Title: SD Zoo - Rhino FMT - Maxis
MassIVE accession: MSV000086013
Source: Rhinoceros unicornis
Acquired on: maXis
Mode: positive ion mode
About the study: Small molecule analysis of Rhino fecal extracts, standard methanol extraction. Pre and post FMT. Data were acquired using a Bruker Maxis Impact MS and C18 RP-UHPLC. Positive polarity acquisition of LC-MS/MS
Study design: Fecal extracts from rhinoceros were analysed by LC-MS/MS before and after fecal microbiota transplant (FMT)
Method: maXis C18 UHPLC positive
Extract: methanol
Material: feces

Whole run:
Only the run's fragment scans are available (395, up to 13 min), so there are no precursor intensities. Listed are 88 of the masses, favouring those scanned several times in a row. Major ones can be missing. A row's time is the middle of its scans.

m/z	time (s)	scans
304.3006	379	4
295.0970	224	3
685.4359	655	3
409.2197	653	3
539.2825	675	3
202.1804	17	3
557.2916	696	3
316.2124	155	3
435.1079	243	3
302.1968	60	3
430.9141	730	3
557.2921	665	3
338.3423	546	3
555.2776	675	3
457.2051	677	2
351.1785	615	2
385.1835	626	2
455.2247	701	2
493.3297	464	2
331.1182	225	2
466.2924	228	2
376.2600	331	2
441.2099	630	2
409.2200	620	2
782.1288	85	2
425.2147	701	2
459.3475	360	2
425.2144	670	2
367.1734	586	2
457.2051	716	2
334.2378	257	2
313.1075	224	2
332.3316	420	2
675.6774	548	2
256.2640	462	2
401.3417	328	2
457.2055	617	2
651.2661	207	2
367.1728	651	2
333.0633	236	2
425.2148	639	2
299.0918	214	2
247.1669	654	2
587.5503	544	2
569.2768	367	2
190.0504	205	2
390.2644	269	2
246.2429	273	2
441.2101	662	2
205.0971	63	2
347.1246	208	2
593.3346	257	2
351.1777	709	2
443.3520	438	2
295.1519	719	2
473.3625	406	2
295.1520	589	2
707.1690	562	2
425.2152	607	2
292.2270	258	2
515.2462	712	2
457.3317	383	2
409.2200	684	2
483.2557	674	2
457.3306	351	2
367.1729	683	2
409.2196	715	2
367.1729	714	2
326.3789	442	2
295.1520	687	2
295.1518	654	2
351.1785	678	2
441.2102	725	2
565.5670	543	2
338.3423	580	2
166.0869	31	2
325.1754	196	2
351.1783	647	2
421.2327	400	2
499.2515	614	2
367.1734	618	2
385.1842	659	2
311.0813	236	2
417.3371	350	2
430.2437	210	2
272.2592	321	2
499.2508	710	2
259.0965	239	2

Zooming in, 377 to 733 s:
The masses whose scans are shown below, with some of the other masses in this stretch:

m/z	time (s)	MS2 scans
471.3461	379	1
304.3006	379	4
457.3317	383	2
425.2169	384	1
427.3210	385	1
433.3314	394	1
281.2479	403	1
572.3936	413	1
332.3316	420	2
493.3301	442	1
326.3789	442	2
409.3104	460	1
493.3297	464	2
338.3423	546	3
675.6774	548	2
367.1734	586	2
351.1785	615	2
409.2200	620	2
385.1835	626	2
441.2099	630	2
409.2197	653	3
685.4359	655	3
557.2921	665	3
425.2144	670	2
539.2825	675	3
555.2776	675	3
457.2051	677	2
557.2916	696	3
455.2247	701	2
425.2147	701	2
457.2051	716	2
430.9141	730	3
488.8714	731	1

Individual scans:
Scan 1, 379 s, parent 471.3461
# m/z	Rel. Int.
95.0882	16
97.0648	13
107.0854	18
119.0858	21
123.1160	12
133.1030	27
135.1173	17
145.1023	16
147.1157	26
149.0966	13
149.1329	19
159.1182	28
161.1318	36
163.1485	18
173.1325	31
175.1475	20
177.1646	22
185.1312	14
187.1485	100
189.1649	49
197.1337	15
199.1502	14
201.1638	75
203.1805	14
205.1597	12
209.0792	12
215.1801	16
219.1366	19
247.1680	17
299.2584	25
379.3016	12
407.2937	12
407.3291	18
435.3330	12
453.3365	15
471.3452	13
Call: Tentative composition C30H47O4+. This scan alone may not settle the call. Estimated probability 0.75.
Peak formulas, by exact mass:
  m/z 97.0648 C6H9O+
  m/z 107.0854 C8H11+
  m/z 119.0858 C9H11+
  m/z 135.1173 C10H15+
  m/z 145.1023 C11H13+
  m/z 149.0966 C10H13O+
  m/z 149.1329 C11H17+
  m/z 163.1485 C12H19+
  m/z 173.1325 C13H17+
  m/z 175.1475 C13H19+
  m/z 177.1646 C13H21+
  m/z 187.1485 C14H19+
  m/z 189.1649 C14H21+
  m/z 197.1337 C15H17+
  m/z 201.1638 C15H21+
  m/z 203.1805 C15H23+
  m/z 205.1597 C14H21O+
  m/z 215.1801 C16H23+
  m/z 299.2584 C18H35O3+
  m/z 379.3016 C27H39O+ (C3H8O3 lost)
  m/z 407.2937 C28H39O2+
  m/z 453.3365 C30H45O3+ (H2O lost)
  m/z 471.3452 precursor

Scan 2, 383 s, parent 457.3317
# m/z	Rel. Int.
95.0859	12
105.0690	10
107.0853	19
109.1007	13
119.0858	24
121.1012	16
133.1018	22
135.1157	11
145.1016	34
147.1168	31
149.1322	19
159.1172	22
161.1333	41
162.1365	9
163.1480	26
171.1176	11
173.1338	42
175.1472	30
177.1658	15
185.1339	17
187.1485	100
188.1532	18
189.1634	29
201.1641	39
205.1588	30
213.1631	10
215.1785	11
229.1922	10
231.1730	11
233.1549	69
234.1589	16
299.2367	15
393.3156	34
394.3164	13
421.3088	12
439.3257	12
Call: Ion C29H45O4+, likely [M+H]+ of C29H44O4; structure open. Estimated probability 0.85.
Ranked candidates for C29H44O4 [M+H]+:
  0.19 30-Norhederagenin, C=C1CCC2(C(=O)O)CCC3(C)C(=CCC4C5(C)CCC(O)C(C)(CO)C5CCC43C)C2C1
  0.04 CC1CCCC2(C(=O)O)CCC3(C)C(=CCC4C5(C)CC(O)C(=O)C(C)(C)C5CCC43C)C12
  0.77 not listed
Peak formulas, by exact mass:
  m/z 95.0859 C7H11+
  m/z 107.0853 C8H11+
  m/z 109.1007 C8H13+
  m/z 119.0858 C9H11+
  m/z 121.1012 C9H13+
  m/z 133.1018 C10H13+
  m/z 145.1016 C11H13+
  m/z 147.1168 C11H15+
  m/z 149.1322 C11H17+
  m/z 159.1172 C12H15+
  m/z 161.1333 C12H17+
  m/z 163.1480 C12H19+
  m/z 171.1176 C13H15+
  m/z 173.1338 C13H17+
  m/z 187.1485 C14H19+
  m/z 189.1634 C14H21+
  m/z 201.1641 C15H21+
  m/z 205.1588 C14H21O+
  m/z 233.1549 C15H21O2+
  m/z 299.2367 C21H31O+
  m/z 393.3156 C28H41O+ (CH2O2 + H2O lost)

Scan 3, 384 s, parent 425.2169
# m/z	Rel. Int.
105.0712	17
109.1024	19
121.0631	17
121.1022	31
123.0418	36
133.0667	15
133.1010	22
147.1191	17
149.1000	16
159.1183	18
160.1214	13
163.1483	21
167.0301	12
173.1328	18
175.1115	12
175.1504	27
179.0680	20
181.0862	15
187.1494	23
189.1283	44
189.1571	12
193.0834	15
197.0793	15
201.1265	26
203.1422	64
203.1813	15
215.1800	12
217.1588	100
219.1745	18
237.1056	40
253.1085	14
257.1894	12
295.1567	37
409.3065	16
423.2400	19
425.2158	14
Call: Tentative composition C22H33O8+.

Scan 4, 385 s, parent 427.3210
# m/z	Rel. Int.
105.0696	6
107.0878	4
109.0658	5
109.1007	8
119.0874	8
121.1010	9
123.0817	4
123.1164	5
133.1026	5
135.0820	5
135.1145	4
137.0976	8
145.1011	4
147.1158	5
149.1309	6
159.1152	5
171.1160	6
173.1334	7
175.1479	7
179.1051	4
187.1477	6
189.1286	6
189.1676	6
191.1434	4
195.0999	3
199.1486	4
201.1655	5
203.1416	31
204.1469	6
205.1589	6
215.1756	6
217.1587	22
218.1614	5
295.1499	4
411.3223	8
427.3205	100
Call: Tentative composition C28H43O3+. This scan alone may not settle the call.

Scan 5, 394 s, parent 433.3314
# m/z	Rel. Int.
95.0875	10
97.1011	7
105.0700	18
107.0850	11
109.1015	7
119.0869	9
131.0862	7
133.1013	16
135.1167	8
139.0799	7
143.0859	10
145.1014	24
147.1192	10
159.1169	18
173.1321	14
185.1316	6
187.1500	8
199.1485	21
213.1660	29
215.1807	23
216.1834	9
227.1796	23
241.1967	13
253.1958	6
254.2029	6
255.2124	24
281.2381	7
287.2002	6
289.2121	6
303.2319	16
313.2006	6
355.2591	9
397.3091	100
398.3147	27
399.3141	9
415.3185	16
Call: Composition C27H45O4+; not identified further.

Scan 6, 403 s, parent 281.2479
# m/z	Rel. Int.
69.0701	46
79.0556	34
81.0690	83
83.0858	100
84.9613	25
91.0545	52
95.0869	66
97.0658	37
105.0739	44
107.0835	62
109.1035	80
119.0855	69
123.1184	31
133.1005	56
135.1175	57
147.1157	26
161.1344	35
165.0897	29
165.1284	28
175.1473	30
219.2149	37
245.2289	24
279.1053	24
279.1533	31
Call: Composition C18H33O2+; not identified further.

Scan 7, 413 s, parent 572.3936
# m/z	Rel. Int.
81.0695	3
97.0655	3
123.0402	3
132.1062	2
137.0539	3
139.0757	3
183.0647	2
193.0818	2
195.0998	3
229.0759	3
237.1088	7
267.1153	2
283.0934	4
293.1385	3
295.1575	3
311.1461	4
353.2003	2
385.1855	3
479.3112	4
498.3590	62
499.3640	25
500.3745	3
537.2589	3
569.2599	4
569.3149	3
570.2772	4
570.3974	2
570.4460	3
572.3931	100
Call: Tentative composition C32H55NNaO6+. Estimated probability 0.50.
Peak formulas, by exact mass:
  m/z 81.0695 C6H9+
  m/z 97.0655 C6H9O+
  m/z 139.0757 C8H11O2+
  m/z 195.0998 C9H16NaO3+
  m/z 293.1385 C16H21O5+
  m/z 311.1461 C14H24NaO6+
  m/z 498.3590 C31H48NO4+
  m/z 500.3745 C31H50NO4+
  m/z 572.3931 precursor

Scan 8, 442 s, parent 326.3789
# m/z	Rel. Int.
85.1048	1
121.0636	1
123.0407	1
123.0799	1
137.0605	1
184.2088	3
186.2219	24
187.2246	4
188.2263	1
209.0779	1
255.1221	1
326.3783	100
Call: [M]+ of C22H48N; a weak lead is Didecyl-dimethylammonium, CCCCCCCCCC[N+](C)(C)CCCCCCCCCC or something close to it. This scan alone may not settle the call. Estimated probability 0.53.
Peak formulas, by exact mass:
  m/z 186.2219 C12H28N+
  m/z 326.3783 precursor

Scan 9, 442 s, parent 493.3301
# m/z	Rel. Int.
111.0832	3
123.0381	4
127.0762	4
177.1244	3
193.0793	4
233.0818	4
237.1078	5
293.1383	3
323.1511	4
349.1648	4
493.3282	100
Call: Tentative composition C30H46NaO4+. This ion alone may not settle the call.

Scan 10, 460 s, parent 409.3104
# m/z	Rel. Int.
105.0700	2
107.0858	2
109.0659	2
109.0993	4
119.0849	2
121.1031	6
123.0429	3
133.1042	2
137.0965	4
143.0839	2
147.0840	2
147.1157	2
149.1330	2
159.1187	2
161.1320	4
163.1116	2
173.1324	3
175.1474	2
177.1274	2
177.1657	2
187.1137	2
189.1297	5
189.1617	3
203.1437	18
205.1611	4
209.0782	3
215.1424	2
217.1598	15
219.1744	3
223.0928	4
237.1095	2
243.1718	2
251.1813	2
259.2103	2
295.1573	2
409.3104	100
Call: Tentative composition C28H41O2+. Estimated probability 0.79.
Ranked candidates for C28H40O2 [M+H]+:
  0.21 CC1CC(=O)CC2(C)C1CCC1(C)C2CC=C2C3=C(CCC(C)(C)C3=O)CCC21C
  0.06 ganodesterone, CC(C)C(C)C=CC(C)C1CCC2C3=CC(=O)C4=CC(=O)CCC4(C)C3CCC21C
  0.04 C=C(C)c1cc(Cc2cc(C(C)(C)C)cc(C(C)(C)C)c2O)c(O)c(C(C)(C)C)c1
  0.69 not listed
Peak formulas, by exact mass:
  m/z 105.0700 C8H9+
  m/z 107.0858 C8H11+
  m/z 109.0659 C7H9O+
  m/z 119.0849 C9H11+
  m/z 137.0965 C9H13O+
  m/z 149.1330 C11H17+
  m/z 161.1320 C12H17+
  m/z 163.1116 C11H15O+
  m/z 173.1324 C13H17+
  m/z 177.1274 C12H17O+
  m/z 203.1437 C14H19O+
  m/z 217.1598 C15H21O+
  m/z 219.1744 C15H23O+
  m/z 409.3104 precursor

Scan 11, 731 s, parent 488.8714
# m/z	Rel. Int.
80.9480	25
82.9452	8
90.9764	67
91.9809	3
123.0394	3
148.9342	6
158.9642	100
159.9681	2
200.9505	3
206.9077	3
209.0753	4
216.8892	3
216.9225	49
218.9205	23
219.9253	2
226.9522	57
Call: Reads as inorganic or metal-containing ion. Estimated probability 0.80.

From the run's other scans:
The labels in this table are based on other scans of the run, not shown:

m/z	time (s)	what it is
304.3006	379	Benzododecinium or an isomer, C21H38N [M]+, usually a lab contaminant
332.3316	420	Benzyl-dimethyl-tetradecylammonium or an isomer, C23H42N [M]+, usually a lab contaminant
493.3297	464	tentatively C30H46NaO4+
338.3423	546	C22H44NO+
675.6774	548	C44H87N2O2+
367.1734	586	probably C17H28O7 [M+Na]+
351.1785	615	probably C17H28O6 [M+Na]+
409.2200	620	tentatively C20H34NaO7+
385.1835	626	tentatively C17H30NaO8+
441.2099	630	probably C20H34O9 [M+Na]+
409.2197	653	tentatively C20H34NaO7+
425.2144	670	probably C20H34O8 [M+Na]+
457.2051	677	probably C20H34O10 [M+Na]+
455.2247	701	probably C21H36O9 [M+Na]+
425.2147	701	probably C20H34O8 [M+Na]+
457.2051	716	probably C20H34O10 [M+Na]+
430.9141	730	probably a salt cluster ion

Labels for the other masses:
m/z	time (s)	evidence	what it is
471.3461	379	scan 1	tentatively C30H47O4+
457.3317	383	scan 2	probably C29H44O4 [M+H]+
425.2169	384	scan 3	tentatively C22H33O8+
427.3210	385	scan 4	tentatively C28H43O3+
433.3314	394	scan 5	probably C27H45O4+
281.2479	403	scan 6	probably C18H33O2+
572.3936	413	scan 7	tentatively C32H55NNaO6+
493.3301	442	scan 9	tentatively C30H46NaO4+
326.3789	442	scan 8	tentatively Didecyl-dimethylammonium or an isomer, C22H48N [M]+, usually a lab contaminant
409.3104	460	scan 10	tentatively C28H41O2+
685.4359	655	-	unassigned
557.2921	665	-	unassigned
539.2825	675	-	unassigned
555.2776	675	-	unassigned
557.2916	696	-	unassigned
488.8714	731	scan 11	probably an inorganic or metal-containing ion